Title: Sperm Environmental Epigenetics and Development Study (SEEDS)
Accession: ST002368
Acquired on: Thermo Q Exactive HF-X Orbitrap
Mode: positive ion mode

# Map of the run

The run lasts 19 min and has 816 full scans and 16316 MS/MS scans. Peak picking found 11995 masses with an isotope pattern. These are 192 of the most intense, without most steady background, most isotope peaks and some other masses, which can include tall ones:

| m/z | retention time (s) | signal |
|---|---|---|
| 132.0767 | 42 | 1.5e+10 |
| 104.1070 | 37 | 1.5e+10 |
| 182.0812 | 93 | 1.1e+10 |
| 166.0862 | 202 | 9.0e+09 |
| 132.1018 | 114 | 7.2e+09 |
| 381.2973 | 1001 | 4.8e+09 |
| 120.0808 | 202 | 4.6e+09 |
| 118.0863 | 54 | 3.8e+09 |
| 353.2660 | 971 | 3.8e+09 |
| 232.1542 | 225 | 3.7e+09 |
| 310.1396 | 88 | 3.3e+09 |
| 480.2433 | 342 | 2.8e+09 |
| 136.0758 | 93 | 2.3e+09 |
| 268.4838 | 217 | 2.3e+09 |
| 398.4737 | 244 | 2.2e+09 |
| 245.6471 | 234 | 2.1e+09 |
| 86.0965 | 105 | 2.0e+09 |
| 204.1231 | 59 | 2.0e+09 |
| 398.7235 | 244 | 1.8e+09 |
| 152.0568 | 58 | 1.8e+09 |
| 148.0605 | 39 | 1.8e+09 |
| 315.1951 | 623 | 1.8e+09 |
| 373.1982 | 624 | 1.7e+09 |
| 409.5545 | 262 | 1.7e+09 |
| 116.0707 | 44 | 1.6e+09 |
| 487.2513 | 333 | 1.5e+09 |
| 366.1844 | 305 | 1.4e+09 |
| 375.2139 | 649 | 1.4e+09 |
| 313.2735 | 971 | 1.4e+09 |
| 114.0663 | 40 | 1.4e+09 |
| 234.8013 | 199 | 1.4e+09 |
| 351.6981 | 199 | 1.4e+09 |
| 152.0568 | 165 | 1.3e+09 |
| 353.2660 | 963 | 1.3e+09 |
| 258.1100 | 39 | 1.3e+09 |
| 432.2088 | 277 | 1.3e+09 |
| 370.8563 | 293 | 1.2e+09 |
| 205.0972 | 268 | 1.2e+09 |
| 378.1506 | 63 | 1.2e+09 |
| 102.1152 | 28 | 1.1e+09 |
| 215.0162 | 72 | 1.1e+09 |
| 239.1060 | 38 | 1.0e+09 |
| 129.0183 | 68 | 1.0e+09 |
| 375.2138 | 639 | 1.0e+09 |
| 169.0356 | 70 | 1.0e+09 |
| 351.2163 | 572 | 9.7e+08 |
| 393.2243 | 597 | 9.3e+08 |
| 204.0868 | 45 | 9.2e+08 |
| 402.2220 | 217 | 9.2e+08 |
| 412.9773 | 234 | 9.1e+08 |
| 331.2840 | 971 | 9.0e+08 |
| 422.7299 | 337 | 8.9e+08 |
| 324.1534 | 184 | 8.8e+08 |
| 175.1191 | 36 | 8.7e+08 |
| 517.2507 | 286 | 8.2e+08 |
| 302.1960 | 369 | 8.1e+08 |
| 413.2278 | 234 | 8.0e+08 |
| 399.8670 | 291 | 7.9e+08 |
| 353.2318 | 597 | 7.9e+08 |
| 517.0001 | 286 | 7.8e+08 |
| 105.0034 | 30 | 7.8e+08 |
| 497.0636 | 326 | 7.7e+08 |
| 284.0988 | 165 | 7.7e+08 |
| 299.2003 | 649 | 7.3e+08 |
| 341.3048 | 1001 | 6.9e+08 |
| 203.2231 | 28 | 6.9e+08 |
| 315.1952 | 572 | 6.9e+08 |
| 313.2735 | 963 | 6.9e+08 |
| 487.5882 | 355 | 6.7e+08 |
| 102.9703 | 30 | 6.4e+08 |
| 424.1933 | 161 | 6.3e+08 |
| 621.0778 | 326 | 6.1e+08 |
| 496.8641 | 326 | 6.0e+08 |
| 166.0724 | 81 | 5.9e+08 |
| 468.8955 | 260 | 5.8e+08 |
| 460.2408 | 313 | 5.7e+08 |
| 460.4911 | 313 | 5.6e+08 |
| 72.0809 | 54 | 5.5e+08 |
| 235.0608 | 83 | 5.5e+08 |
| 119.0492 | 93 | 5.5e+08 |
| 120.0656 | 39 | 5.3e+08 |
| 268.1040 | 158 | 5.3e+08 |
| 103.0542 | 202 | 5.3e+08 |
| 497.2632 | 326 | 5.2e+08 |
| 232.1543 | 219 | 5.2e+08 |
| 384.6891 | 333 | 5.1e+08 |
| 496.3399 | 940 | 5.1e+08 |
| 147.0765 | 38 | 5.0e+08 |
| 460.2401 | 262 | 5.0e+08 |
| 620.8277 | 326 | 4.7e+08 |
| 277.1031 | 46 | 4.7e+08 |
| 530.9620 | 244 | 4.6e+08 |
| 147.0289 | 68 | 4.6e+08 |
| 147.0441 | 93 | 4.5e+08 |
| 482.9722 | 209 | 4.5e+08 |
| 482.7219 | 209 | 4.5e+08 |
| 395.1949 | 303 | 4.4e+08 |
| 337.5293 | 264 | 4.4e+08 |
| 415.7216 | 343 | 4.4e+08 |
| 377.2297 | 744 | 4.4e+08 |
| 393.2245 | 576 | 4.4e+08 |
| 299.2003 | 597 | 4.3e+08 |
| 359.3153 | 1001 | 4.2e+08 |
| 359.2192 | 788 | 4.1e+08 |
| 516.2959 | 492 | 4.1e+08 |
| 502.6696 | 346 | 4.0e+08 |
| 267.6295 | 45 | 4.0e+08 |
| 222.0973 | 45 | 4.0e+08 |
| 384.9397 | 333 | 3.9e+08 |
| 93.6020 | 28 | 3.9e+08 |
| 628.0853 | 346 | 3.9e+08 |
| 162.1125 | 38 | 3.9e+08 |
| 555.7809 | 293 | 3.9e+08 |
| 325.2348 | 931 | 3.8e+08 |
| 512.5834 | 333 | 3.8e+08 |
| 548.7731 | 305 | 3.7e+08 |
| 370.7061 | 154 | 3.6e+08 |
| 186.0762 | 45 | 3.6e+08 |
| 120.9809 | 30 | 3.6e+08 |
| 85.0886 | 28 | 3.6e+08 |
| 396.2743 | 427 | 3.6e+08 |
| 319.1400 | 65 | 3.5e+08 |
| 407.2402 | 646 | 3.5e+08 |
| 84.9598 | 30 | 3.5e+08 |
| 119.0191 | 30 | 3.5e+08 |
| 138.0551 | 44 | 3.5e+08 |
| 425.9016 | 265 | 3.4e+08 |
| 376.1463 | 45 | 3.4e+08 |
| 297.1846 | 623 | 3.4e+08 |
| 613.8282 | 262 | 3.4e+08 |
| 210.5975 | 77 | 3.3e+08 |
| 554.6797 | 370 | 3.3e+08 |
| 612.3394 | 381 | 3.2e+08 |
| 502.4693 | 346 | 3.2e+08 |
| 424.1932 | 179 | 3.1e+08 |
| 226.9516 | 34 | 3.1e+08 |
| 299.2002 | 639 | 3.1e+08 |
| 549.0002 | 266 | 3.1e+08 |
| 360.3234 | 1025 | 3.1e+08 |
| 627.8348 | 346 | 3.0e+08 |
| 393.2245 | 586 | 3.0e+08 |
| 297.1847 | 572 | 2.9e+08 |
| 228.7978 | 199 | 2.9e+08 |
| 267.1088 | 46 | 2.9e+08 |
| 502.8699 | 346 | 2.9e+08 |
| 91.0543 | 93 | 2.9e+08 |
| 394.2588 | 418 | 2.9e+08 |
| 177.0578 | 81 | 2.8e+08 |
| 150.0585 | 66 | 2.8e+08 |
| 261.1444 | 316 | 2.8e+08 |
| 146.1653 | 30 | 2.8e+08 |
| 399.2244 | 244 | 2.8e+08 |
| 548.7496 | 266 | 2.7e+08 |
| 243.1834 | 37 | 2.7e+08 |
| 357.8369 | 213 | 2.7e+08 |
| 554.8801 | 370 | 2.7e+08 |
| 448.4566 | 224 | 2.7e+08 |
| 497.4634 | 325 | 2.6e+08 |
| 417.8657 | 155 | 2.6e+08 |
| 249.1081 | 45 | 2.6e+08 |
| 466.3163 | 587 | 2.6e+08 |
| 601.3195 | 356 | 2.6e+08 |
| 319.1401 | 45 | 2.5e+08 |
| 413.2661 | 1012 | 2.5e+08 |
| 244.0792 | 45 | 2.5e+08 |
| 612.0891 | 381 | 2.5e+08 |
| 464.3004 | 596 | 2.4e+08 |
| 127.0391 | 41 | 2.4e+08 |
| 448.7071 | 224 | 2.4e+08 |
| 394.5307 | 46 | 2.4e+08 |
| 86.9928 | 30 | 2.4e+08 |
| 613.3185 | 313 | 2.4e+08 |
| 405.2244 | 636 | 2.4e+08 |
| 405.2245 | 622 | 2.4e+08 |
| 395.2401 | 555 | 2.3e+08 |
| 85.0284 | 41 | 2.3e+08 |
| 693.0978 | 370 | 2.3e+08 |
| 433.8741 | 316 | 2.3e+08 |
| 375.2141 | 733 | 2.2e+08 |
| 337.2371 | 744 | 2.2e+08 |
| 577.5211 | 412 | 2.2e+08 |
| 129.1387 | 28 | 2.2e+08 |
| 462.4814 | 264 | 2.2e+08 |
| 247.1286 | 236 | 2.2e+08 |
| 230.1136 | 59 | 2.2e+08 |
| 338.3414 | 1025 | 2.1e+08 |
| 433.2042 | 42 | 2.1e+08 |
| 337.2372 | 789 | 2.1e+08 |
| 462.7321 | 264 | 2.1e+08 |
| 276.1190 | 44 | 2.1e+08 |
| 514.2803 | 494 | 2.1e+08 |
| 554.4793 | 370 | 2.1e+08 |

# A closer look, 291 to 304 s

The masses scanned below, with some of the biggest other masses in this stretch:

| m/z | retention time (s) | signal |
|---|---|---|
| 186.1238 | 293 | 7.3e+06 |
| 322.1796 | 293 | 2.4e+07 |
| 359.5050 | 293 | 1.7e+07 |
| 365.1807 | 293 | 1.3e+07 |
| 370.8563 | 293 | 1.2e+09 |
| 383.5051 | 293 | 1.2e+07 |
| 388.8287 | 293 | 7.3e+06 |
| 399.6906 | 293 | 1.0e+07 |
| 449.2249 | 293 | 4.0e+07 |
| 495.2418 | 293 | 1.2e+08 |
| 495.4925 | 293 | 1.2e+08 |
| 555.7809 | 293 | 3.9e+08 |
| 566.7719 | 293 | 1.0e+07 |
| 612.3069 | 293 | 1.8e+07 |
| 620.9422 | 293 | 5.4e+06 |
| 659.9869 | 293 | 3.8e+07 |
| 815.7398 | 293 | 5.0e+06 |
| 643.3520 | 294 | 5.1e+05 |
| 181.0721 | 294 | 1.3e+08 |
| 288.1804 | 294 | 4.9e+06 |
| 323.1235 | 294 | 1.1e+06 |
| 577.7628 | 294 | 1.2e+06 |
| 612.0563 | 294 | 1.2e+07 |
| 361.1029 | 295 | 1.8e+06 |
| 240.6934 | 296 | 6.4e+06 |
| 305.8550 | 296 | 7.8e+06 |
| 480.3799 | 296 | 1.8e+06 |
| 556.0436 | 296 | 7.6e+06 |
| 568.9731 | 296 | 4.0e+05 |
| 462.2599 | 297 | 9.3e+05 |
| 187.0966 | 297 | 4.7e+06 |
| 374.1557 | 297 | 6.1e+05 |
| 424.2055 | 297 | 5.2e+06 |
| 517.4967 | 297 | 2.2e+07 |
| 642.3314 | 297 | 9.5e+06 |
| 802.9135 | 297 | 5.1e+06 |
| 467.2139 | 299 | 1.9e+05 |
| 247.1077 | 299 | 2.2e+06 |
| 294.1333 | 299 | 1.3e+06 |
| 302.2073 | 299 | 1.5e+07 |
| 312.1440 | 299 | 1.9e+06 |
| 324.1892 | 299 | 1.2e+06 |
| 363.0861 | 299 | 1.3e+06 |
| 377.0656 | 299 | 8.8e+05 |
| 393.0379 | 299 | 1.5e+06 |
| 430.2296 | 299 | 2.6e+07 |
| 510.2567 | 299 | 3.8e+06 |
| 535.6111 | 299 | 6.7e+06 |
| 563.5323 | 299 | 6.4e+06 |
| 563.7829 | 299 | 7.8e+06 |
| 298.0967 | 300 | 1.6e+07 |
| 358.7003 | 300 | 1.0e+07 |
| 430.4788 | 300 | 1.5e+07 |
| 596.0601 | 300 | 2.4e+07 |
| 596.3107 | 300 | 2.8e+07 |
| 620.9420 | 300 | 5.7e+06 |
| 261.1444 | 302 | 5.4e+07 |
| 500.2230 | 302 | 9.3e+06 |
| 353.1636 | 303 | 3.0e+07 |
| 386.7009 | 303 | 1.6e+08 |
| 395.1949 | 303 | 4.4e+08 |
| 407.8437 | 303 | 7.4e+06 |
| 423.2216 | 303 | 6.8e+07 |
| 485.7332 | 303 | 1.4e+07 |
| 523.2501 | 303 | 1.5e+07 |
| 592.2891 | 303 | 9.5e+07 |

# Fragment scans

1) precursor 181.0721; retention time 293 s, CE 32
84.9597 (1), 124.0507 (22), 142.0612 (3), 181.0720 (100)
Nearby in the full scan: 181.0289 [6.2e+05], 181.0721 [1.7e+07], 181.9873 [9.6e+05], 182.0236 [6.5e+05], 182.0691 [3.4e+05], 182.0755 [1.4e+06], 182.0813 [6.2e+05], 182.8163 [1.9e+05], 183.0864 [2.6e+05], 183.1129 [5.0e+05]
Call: [M+H]+ of C7H8N4O2, probably Theophylline, Cn1c(=O)c2[nH]cnc2n(C)c1=O. Confidence 0.78.
Structure candidates for C7H8N4O2 [M+H]+, most likely first: Theophylline, Cn1c(=O)c2[nH]cnc2n(C)c1=O (0.78); Paraxanthine, Cn1c(O)nc2ncn(C)c2c1=O (0.04); other (0.18)
Peak assignments: 124.0507: C5H6N3O+ (C2H3NO lost); 142.0612: C5H8N3O2+ (C2HN lost); 181.0720: precursor

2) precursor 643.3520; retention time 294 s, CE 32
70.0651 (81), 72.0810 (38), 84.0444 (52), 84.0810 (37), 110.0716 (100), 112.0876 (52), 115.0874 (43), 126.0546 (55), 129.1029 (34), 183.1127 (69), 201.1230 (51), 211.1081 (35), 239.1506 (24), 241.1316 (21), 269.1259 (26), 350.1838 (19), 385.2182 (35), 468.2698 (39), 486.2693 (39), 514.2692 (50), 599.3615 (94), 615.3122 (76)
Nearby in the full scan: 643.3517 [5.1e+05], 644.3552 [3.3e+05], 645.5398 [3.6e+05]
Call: Losses from the precursor: CO2 to 599.3615. Fragments with one fitting formula: 129.1029 C6H13N2O+, 110.0716 C5H8N3+, 84.0810 C5H10N+, 84.0444 C4H6NO+, 72.0810 C4H10N+, 70.0651 C4H8N+. Often a marker: 110.0716 (histidine immonium), 84.0810 (lysine or pipecolate immonium), 84.0444 (glutamate or glutamine fragment); isomers are possible.

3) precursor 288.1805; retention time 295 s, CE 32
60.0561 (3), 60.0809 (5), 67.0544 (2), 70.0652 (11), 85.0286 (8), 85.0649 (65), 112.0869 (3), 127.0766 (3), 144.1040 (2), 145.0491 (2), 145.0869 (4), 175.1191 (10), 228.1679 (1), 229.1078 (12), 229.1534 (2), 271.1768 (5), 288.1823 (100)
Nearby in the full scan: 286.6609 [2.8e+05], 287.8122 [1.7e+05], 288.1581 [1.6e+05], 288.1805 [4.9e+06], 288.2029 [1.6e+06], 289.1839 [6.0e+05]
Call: Likely formula C14H25NO5 ([M+H]+, ion C14H26NO5+). Confidence 0.81.
Peak assignments: 60.0809: C3H10N+; 70.0652: C4H8N+; 85.0286: C4H5O2+; 85.0649: C5H9O+; 145.0869: C7H13O3+ (C7H13NO2 lost); 229.1078: C11H17O5+ (C3H9N lost); 288.1823: precursor

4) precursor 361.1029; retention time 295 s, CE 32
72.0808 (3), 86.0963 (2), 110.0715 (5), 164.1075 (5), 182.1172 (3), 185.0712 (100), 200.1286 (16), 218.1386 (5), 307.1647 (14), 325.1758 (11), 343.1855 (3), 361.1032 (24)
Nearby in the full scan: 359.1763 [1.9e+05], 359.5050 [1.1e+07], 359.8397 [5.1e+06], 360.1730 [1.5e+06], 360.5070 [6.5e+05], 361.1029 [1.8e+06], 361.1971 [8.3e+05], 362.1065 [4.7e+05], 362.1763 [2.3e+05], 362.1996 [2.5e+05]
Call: Ion formula probably C17H17N2O7+. Confidence 0.66.
Structure candidates for C17H16N2O7 [M+H]+, most likely first: O=C(O)C1OC(Oc2ccc3ccc4[nH]cnc4c3c2)C(O)C(O)C1O (in silico) (0.09); O=C(O)C1OC(Oc2ccc3c(c2)Cc2ccnnc2-3)C(O)C(O)C1O (in silico) (0.05); other (0.86)
Peak assignments: 185.0712: C11H9N2O+ (C6H8O6 lost); 361.1032: precursor

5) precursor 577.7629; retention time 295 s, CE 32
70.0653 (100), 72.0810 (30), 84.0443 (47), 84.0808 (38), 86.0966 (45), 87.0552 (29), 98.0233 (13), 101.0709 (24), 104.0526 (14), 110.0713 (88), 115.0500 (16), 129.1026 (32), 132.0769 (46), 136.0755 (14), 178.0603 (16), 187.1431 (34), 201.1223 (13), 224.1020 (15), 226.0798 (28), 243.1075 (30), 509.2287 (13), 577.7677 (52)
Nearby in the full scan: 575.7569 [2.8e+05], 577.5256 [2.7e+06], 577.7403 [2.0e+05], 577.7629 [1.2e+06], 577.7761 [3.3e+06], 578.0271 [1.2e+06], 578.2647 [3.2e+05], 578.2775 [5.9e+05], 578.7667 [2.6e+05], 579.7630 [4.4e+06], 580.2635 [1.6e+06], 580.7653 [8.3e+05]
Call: Fragments with one fitting formula: 136.0755 C8H10NO+, 129.1026 C6H13N2O+, 115.0500 C4H7N2O2+, 110.0713 C5H8N3+, 101.0709 C4H9N2O+, 98.0233 C4H4NO2+, 87.0552 C3H7N2O+, 86.0966 C5H12N+, 84.0808 C5H10N+, 84.0443 C4H6NO+, 72.0810 C4H10N+, 70.0653 C4H8N+. Often a marker: 110.0713 (histidine immonium), 84.0808 (lysine or pipecolate immonium), 84.0443 (glutamate or glutamine fragment); isomers are possible. The spectrum may be mixed.

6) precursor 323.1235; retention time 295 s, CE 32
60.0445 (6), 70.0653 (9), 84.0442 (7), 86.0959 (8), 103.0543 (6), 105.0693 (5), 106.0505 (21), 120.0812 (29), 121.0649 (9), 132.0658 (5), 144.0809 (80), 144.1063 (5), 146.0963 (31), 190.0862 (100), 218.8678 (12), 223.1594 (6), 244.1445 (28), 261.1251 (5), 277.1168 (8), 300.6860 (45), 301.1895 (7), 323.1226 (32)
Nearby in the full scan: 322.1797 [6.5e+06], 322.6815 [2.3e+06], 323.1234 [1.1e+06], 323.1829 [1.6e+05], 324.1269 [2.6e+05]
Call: Ion formula probably C15H19N2O6+. Confidence 0.59. The spectrum may be mixed.
Peak assignments: 60.0445: C2H6NO+; 70.0653: C4H8N+; 84.0442: C4H6NO+; 86.0959: C5H12N+; 103.0543: C8H7+; 105.0693: C8H9+; 106.0505: C3H8NO3+; 120.0812: C8H10N+; 121.0649: C8H9O+; 132.0658: C5H10NO3+ (C10H9NO3 lost); 144.0809: C10H10N+ (C5H9NO6 lost); 146.0963: C10H12N+ (C5H7NO6 lost); 190.0862: C11H12NO2+ (C4H7NO4 lost); 323.1226: precursor

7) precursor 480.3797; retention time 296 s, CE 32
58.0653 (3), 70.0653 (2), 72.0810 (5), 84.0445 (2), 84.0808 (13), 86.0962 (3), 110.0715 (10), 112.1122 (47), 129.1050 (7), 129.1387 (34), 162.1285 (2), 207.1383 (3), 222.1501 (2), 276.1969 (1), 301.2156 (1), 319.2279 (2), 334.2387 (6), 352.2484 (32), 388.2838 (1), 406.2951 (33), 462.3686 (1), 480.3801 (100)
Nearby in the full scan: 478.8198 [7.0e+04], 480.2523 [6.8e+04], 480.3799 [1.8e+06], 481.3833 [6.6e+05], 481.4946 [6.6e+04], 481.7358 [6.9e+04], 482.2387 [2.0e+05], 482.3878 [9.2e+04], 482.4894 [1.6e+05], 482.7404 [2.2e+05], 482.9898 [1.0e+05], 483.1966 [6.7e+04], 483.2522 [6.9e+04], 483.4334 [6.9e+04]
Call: Ion C27H50N3O4+; neutral C27H49N3O4, RDBE 5; structure open.
Peak assignments: 58.0653: C3H8N+; 70.0653: C4H8N+; 72.0810: C4H10N+; 84.0445: C4H6NO+; 84.0808: C5H10N+; 86.0962: C5H12N+; 110.0715: C5H8N3+; 112.1122: C7H14N+; 129.1387: C7H17N2+; 162.1285: C11H16N+; 207.1383: C13H19O2+; 334.2387: C20H32NO3+ (C7H18N2O lost); 352.2484: C20H34NO4+ (C7H16N2 lost); 406.2951: C24H40NO4+ (C3H10N2 lost); 480.3801: precursor

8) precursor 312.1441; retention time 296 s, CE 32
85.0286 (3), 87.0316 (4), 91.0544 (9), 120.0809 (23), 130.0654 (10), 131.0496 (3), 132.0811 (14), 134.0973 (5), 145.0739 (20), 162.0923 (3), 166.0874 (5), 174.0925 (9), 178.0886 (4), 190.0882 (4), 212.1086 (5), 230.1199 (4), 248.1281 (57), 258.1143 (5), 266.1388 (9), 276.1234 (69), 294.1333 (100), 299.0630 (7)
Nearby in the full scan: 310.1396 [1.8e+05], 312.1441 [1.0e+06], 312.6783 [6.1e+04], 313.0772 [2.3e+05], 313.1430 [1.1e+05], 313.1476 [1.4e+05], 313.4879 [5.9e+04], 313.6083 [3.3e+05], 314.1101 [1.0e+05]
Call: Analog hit: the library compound | O=CC(NC(Cc1ccccc1)C(=O)O)C(O)C(O)C(O)CO | [M+H]+ | delta -15.9949 | -O. (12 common, 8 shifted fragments) Ion C15H22NO6+, neutral C15H21NO6. The scaffold is a hypothesis.
Peak assignments: 85.0286: C4H5O2+; 91.0544: C7H7+; 120.0809: C8H10N+ (C7H12O6 lost); 130.0654: C9H8N+ (C6H14O6 lost); 131.0496: C9H7O+ (C6H15NO5 lost); 132.0811: C9H10N+ (C6H12O6 lost); 162.0923: C10H12NO+ (C5H10O5 lost); 174.0925: C11H12NO+ (C4H10O5 lost); 248.1281: C14H18NO3+ (CH2O2 + H2O lost); 266.1388: C14H20NO4+ (CH2O2 lost); 276.1234: C15H18NO4+ (2 H2O lost); 294.1333: C15H20NO5+ (H2O lost)

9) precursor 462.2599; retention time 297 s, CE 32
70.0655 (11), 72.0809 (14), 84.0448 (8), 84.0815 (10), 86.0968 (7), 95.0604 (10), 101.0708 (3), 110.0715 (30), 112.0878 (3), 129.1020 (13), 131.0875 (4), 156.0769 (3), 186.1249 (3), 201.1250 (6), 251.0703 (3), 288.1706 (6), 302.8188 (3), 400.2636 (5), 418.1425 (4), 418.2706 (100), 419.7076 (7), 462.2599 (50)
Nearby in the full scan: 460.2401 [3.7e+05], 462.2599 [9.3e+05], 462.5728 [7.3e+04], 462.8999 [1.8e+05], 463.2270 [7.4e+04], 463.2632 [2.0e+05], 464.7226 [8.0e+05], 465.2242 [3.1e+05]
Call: Tentative formulas, best first: C24H36N3O6+, score 0.57. The first would be C24H35N3O6 as [M+H]+. Under C24H36N3O6+: peaks explained: 418.2706 C23H36N3O4+, 288.1706 C16H22N3O2+, 129.1020 C6H13N2O+, 110.0715 C5H8N3+, 95.0604 C5H7N2+, 86.0968 C5H12N+, 84.0815 C5H10N+, 84.0448 C4H6NO+, 72.0809 C4H10N+, 70.0655 C4H8N+. Losses from the precursor: CO2 to 418.2706.

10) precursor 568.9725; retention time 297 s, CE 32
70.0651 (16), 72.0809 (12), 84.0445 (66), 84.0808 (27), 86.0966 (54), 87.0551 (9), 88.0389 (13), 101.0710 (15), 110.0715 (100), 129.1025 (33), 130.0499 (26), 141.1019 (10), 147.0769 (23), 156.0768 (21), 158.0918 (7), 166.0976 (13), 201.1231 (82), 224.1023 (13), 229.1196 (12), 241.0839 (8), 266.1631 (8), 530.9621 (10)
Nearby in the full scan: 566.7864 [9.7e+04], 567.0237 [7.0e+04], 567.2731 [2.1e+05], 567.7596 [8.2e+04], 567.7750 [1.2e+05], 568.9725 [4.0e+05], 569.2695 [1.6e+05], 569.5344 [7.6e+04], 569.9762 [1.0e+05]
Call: Fragments with one fitting formula: 166.0976 C8H12N3O+, 156.0768 C6H10N3O2+, 147.0769 C5H11N2O3+, 141.1019 C7H13N2O+, 130.0499 C5H8NO3+, 129.1025 C6H13N2O+, 110.0715 C5H8N3+, 101.0710 C4H9N2O+, 88.0389 C3H6NO2+, 87.0551 C3H7N2O+, 86.0966 C5H12N+, 84.0808 C5H10N+, 84.0445 C4H6NO+, 72.0809 C4H10N+, 70.0651 C4H8N+. Often a marker: 110.0715 (histidine immonium), 86.0966 (leucine or isoleucine immonium), 84.0808 (lysine or pipecolate immonium); isomers are possible.

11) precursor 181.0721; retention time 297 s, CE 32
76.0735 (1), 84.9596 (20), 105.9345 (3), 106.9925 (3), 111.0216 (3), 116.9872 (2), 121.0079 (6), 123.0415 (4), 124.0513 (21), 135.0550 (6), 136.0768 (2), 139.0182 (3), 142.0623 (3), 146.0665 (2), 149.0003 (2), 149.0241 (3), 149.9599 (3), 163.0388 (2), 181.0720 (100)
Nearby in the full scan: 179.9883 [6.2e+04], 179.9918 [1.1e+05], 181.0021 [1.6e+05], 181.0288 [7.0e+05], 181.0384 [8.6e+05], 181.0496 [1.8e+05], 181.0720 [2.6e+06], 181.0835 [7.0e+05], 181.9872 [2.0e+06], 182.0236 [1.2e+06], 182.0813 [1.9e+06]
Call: [M+H]+ of C7H8N4O2, probably Theophylline, Cn1c(=O)c2[nH]cnc2n(C)c1=O. The spectrum may be mixed.

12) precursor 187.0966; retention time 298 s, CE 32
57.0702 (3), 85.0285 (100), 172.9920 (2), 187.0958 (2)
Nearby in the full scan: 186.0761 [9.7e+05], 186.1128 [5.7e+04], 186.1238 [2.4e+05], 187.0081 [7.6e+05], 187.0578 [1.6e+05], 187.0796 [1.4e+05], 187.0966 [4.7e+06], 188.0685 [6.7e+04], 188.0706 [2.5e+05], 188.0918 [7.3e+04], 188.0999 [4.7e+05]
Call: Composition C9H15O4+; not identified further. Confidence 0.94.
Structure candidates for C9H14O4 [M+H]+, most likely first: (5-oxooxolan-3-yl) 3-methylbutanoate, CC(C)CC(=O)OC1COC(=O)C1 (0.18); (5-oxooxolan-3-yl) 2-methylbutanoate, CCC(C)C(=O)OC1COC(=O)C1 (0.04); (5-oxooxolan-3-yl) pentanoate, CCCCC(=O)OC1COC(=O)C1 (0.03); other (0.75)
Peak assignments: 85.0285: C4H5O2+ (C5H10O2 lost); 187.0958: precursor

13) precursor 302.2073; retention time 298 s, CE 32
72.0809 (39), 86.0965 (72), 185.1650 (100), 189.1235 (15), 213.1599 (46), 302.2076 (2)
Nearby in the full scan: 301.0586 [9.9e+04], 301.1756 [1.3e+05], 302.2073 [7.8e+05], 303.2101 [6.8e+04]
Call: [M+H]+ of C14H27N3O4; a weak lead is Ile-Val-Ala, CCC(C)C(N)C(=O)NC(C(=O)NC(C)C(=O)O)C(C)C or something close to it. Confidence 0.51.
Structure candidates for C14H27N3O4 [M+H]+, most likely first: Ile-Val-Ala, CCC(C)C(N)C(=O)NC(C(=O)NC(C)C(=O)O)C(C)C (0.24); Val-Ile-Ala, CCC(C)C(NC(=O)C(N)C(C)C)C(=O)NC(C)C(=O)O (0.04); Leu-Val-Ala, CC(C)CC(N)C(=O)NC(C(=O)NC(C)C(=O)O)C(C)C (0.03); other (0.69)
Peak assignments: 72.0809: C4H10N+; 86.0965: C5H12N+; 185.1650: C10H21N2O+ (C4H7NO3 lost); 189.1235: C8H17N2O3+ (C6H11NO lost); 213.1599: C11H21N2O2+ (C3H7NO2 lost); 302.2076: precursor

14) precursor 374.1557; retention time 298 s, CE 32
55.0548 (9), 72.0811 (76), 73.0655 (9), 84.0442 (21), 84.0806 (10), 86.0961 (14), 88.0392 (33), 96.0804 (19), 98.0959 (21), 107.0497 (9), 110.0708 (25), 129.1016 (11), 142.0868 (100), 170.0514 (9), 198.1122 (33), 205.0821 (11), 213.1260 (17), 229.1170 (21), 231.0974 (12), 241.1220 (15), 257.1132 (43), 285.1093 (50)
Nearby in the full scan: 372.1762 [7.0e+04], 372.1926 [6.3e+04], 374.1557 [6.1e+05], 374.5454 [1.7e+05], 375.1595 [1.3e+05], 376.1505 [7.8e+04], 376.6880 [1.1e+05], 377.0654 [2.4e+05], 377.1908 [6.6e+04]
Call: Ion formula probably C15H24N3O8+. The call may need more than this one scan. Confidence 0.66.
Peak assignments: 55.0548: C4H7+; 72.0811: C4H10N+; 73.0655: C4H9O+; 84.0442: C4H6NO+; 84.0806: C5H10N+; 86.0961: C5H12N+; 88.0392: C3H6NO2+; 96.0804: C6H10N+; 98.0959: C6H12N+; 107.0497: C7H7O+; 110.0708: C5H8N3+; 129.1016: C6H13N2O+; 142.0868: C7H12NO2+; 198.1122: C10H16NO3+ (C5H8N2O5 lost); 205.0821: C7H13N2O5+ (C8H11NO3 lost); 213.1260: C13H15N3+•; 231.0974: C9H15N2O5+ (C6H9NO3 lost); 241.1220: C14H15N3O+•; 257.1132: C11H17N2O5+ (C4H7NO3 lost); 285.1093: C12H17N2O6+ (C3H7NO2 lost)

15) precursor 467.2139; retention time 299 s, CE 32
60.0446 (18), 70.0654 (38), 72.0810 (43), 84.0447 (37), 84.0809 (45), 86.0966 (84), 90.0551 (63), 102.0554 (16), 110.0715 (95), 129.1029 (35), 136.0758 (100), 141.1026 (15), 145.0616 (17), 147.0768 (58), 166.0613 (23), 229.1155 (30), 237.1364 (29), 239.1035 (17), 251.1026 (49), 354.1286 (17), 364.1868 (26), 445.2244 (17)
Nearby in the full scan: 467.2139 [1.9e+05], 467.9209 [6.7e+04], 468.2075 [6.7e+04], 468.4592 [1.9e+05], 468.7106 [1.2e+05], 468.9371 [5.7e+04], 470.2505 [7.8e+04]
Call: Likely formula C21H30N4O8 ([M+H]+, ion C21H31N4O8+). Confidence 0.95. Class: Polypeptides.
Peak assignments: 60.0446: C2H6NO+; 70.0654: C4H8N+; 72.0810: C4H10N+; 84.0447: C4H6NO+; 84.0809: C5H10N+; 86.0966: C5H12N+; 90.0551: C3H8NO2+; 102.0554: C4H8NO2+; 110.0715: C5H8N3+; 129.1029: C6H13N2O+; 136.0758: C8H10NO+; 141.1026: C7H13N2O+; 145.0616: C5H9N2O3+; 147.0768: C5H11N2O3+; 166.0613: C7H8N3O2+; 237.1364: C13H19NO3+•; 239.1035: C11H15N2O4+; 251.1026: C12H15N2O4+; 354.1286: C15H20N3O7+ (C6H11NO lost); 364.1868: C18H26N3O5+ (C3H5NO3 lost)

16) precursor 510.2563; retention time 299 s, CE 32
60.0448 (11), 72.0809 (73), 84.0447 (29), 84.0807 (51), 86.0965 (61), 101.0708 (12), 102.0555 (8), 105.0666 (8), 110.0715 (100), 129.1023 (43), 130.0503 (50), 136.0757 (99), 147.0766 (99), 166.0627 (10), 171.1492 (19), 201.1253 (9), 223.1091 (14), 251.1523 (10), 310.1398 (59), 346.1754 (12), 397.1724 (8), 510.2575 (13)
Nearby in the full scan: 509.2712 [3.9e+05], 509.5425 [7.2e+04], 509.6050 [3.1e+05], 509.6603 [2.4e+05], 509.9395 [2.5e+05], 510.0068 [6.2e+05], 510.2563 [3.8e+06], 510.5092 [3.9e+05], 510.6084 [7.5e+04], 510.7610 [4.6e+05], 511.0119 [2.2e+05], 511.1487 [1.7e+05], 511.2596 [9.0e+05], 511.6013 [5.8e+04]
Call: Likely formula C23H35N5O8 ([M+H]+, ion C23H36N5O8+). Confidence 0.97.
Structure candidates for C23H35N5O8 [M+H]+, most likely first: CCC(C)C(N)C(=O)NC(CO)C(=O)NC(Cc1ccc(O)cc1)C(=O)NC(CCC(N)=O)C(=O)O (in silico) (0.13); other (0.87)
Peak assignments: 60.0448: C2H6NO+; 72.0809: C4H10N+; 84.0447: C4H6NO+; 84.0807: C5H10N+; 86.0965: C5H12N+; 101.0708: C4H9N2O+; 102.0555: C4H8NO2+; 105.0666: C3H9N2O2+; 110.0715: C5H8N3+; 129.1023: C6H13N2O+; 130.0503: C5H8NO3+; 136.0757: C8H10NO+; 147.0766: C5H11N2O3+; 171.1492: C9H19N2O+; 310.1398: C14H20N3O5+; 346.1754: C18H24N3O4+ (C5H12N2O4 lost); 397.1724: C17H25N4O7+ (C6H11NO lost); 510.2575: precursor

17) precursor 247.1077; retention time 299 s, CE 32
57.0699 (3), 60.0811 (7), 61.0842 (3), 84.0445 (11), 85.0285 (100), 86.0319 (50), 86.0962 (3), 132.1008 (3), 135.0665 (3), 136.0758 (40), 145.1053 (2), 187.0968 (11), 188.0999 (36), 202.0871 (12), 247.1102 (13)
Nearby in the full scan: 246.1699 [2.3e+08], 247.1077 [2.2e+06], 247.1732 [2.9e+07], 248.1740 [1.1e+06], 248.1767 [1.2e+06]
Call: Composition C13H15N2O3+; not identified further. Confidence 0.96.
Peak assignments: 60.0811: C3H10N+ (C10H5NO3 lost); 84.0445: C4H6NO+ (C9H9NO2 lost); 85.0285: C4H5O2+ (C9H10N2O lost); 136.0758: C8H10NO+ (C5H5NO2 lost); 202.0871: C12H12NO2+ (CH3NO lost); 247.1102: precursor

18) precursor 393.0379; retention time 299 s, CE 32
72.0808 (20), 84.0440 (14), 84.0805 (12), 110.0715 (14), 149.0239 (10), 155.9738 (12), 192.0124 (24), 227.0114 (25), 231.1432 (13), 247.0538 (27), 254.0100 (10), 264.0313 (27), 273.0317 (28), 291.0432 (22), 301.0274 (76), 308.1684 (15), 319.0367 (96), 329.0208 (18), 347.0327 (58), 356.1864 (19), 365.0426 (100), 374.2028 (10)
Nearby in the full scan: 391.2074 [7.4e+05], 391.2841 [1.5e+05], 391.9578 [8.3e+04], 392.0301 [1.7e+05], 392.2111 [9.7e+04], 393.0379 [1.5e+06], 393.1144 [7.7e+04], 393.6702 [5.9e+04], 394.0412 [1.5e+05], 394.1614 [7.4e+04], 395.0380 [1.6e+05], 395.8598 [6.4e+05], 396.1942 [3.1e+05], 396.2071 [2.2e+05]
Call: Tentative formulas, best first: C10H14N6O7PS+, score 0.11. Losses from the precursor: CO to 365.0426, CH2O2 to 347.0327, C2H2O3 to 319.0367. Fragments with one fitting formula: 110.0715 C5H8N3+, 84.0805 C5H10N+, 84.0440 C4H6NO+, 72.0808 C4H10N+.

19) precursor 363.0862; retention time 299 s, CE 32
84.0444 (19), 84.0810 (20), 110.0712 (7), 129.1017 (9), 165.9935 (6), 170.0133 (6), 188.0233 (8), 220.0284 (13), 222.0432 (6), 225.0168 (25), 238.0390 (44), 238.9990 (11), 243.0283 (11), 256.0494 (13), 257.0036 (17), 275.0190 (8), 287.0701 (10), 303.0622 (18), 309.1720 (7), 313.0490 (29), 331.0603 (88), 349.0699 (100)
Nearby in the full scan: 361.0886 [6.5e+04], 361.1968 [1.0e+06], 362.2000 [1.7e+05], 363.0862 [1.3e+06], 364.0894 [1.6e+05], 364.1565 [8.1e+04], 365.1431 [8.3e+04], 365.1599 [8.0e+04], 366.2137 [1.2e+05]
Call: Losses from the precursor: CH4O to 331.0603. Fragments with one fitting formula: 110.0712 C5H8N3+, 84.0810 C5H10N+, 84.0444 C4H6NO+. Often a marker: 84.0810 (lysine or pipecolate immonium), 84.0444 (glutamate or glutamine fragment); isomers are possible.

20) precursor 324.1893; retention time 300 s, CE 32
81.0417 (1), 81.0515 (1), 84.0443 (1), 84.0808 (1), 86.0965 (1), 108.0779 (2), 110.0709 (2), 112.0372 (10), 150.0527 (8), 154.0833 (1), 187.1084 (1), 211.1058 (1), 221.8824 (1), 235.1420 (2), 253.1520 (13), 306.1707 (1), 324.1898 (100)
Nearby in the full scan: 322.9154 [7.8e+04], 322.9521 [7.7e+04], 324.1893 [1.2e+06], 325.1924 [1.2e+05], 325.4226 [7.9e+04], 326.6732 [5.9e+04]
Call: Elutes with scan 13, and together they fit one molecule, C14H27N3O4, as [M+H]+ there and [M+Na]+ here. That would make the ion C14H27N3NaO4+.
Peak assignments: 81.0417: C2H6N2Na+; 84.0443: C4H6NO+; 84.0808: C5H10N+; 86.0965: C5H12N+; 108.0779: C5H11NNa+; 110.0709: C5H8N3+; 112.0372: C3H7NNaO2+; 150.0527: C6H9NNaO2+ (C8H18N2O2 lost); 187.1084: C8H15N2O3+ (C6H12NNaO lost); 211.1058: C8H16N2NaO3+ (C6H11NO lost); 235.1420: C11H20N2NaO2+ (C3H7NO2 lost); 253.1520: C11H22N2NaO3+ (C3H5NO lost); 324.1898: precursor

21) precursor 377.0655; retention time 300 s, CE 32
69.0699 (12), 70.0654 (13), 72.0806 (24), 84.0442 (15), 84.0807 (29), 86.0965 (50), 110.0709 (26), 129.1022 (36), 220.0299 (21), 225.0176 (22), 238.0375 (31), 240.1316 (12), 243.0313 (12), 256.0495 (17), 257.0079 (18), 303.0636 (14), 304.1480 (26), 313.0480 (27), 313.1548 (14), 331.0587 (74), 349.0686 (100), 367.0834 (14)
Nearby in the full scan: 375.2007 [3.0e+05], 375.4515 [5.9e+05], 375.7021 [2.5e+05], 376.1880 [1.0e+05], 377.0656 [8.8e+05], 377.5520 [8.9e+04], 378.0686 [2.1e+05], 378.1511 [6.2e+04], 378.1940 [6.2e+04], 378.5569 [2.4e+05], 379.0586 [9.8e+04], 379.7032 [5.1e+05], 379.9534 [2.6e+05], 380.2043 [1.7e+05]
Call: Fragments with one fitting formula: 129.1022 C6H13N2O+, 110.0709 C5H8N3+, 86.0965 C5H12N+, 84.0807 C5H10N+, 84.0442 C4H6NO+, 72.0806 C4H10N+, 70.0654 C4H8N+, 69.0699 C5H9+. Often a marker: 110.0709 (histidine immonium), 86.0965 (leucine or isoleucine immonium), 84.0807 (lysine or pipecolate immonium); isomers are possible.

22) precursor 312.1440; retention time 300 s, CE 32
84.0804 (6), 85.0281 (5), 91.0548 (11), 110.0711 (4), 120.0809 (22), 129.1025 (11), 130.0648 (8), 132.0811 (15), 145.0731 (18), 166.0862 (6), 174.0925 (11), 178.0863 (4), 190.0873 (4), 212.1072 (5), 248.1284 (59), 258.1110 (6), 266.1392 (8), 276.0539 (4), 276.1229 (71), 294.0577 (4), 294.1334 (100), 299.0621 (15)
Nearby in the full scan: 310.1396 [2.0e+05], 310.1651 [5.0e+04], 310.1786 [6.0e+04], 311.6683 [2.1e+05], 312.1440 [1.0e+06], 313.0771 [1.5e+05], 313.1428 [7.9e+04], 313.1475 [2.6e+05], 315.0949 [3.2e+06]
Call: Likely formula C15H21NO6 ([M+H]+, ion C15H22NO6+). Confidence 0.97.
Structure candidates for C15H21NO6 [M+H]+, most likely first: CC1OC(O)(CNC(Cc2ccccc2)C(=O)O)C(O)C1O (in silico) (0.13); other (0.87)
Peak assignments: 84.0804: C5H10N+; 85.0281: C4H5O2+; 91.0548: C7H7+; 120.0809: C8H10N+ (C7H12O6 lost); 130.0648: C9H8N+ (C6H14O6 lost); 132.0811: C9H10N+ (C6H12O6 lost); 166.0862: C9H12NO2+ (C6H10O4 lost); 178.0863: C10H12NO2+ (C5H10O4 lost); 190.0873: C11H12NO2+ (C4H10O4 lost); 212.1072: C14H14NO+; 248.1284: C14H18NO3+ (CH2O2 + H2O lost); 266.1392: C14H20NO4+ (CH2O2 lost); 276.1229: C15H18NO4+ (2 H2O lost); 294.1334: C15H20NO5+ (H2O lost)

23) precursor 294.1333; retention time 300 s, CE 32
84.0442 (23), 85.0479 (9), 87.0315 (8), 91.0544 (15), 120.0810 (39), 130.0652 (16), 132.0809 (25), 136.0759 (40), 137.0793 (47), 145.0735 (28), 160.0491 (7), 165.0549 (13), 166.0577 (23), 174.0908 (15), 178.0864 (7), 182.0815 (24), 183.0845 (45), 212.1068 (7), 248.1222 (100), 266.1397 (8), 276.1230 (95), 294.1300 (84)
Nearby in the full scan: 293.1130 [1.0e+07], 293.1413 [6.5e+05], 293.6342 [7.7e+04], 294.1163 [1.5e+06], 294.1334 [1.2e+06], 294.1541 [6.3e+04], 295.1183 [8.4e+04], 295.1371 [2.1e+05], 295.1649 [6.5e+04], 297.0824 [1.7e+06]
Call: Comes out with scan 8, and the two masses fit one molecule, C15H21NO6, as [M+H]+ there and [M+H-H2O]+ here. From this scan alone: Losses from the precursor: H2O to 276.1230. Fragments with one fitting formula: 136.0759 C8H10NO+, 132.0809 C9H10N+, 130.0652 C9H8N+, 120.0810 C8H10N+, 91.0544 C7H7+, 84.0442 C4H6NO+. Often a marker: 136.0759 (tyrosine immonium), 130.0652 (indole methylene), 120.0810 (phenylalanine immonium); isomers are possible. The spectrum may be mixed.

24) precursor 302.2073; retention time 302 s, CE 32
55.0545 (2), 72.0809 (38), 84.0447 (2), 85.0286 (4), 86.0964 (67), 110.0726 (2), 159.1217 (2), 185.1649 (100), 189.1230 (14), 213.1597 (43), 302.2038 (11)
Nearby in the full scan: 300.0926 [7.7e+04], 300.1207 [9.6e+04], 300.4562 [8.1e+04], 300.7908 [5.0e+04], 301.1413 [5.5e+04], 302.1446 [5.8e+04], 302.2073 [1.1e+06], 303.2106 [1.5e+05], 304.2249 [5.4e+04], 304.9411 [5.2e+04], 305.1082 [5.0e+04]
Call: [M+H]+ of C14H27N3O4; a weak lead is Ile-Val-Ala, CCC(C)C(N)C(=O)NC(C(=O)NC(C)C(=O)O)C(C)C or something close to it. Confidence 0.51. Class: Polypeptides.
Structure candidates for C14H27N3O4 [M+H]+, most likely first: Ile-Val-Ala, CCC(C)C(N)C(=O)NC(C(=O)NC(C)C(=O)O)C(C)C (0.24); Val-Ile-Ala, CCC(C)C(NC(=O)C(N)C(C)C)C(=O)NC(C)C(=O)O (0.04); Leu-Val-Ala, CC(C)CC(N)C(=O)NC(C(=O)NC(C)C(=O)O)C(C)C (0.03); other (0.69)
Peak assignments: 72.0809: C4H10N+; 85.0286: C4H5O2+; 86.0964: C5H12N+; 185.1649: C10H21N2O+ (C4H7NO3 lost); 189.1230: C8H17N2O3+ (C6H11NO lost); 213.1597: C11H21N2O2+ (C3H7NO2 lost)

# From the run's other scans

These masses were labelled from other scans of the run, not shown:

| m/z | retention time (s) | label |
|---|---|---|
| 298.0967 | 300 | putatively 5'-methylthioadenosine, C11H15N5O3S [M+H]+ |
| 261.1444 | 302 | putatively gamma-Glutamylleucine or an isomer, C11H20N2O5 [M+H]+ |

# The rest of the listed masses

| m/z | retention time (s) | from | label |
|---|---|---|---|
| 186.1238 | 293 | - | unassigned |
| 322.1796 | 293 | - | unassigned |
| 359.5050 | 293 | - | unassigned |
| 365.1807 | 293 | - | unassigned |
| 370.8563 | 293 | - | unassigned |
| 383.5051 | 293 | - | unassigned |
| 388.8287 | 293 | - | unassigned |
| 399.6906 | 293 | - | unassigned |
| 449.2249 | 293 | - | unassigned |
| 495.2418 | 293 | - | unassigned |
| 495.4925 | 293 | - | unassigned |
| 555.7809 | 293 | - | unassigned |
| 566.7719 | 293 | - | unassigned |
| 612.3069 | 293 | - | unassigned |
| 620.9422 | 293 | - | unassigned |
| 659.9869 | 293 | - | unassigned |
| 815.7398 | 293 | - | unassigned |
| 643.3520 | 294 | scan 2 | unassigned |
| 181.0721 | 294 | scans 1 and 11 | likely Theophylline, C7H8N4O2 [M+H]+ |
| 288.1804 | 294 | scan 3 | probably C14H25NO5 [M+H]+ |
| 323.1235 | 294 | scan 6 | tentatively C15H19N2O6+ (the spectrum may be mixed) |
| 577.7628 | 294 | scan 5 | unassigned |
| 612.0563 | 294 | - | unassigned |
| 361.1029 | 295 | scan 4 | tentatively C17H17N2O7+ |
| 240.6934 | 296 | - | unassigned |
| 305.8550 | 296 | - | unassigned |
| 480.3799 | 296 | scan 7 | C27H50N3O4+ |
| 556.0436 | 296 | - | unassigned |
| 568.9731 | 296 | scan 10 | unassigned |
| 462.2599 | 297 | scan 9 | unassigned |
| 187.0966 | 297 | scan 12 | C9H15O4+ |
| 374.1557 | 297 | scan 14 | tentatively C15H24N3O8+ |
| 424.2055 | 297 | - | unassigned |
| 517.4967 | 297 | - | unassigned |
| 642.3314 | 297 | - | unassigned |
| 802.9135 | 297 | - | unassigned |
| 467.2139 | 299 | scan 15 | probably C21H30N4O8 [M+H]+ |
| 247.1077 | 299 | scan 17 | C13H15N2O3+ |
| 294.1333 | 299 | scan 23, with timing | probably [M+H-H2O]+ of the molecule that gives 312.1440 (C15H21NO6) |
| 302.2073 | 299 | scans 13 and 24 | tentatively Ile-Val-Ala or an isomer, C14H27N3O4 [M+H]+ |
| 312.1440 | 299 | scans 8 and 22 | probably C15H21NO6 [M+H]+ |
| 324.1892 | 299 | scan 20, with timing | probably [M+Na]+ of the molecule that gives 302.2073 (tentatively Ile-Val-Ala or an isomer) |
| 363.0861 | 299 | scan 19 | unassigned |
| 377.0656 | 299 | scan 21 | unassigned |
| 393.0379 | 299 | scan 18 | unassigned |
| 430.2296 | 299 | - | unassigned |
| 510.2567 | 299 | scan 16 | probably C23H35N5O8 [M+H]+ |
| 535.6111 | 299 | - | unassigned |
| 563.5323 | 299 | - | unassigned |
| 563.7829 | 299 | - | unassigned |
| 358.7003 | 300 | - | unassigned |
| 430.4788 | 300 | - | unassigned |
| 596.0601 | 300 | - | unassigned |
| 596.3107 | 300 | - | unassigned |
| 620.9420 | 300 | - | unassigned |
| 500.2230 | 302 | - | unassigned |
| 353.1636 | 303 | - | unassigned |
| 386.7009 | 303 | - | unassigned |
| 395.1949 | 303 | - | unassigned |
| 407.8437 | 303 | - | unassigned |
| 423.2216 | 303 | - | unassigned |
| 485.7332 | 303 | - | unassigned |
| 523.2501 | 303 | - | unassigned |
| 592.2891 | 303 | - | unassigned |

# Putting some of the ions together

- At 299 s, 2 masses probably come from one molecule, tentatively Ile-Val-Ala or an isomer (C14H27N3O4): 302.2073 [M+H]+ and 324.1892 [M+Na]+.
- At 299 s, 2 masses probably come from one molecule, C15H21NO6: 312.1440 [M+H]+ and 294.1333 [M+H-H2O]+.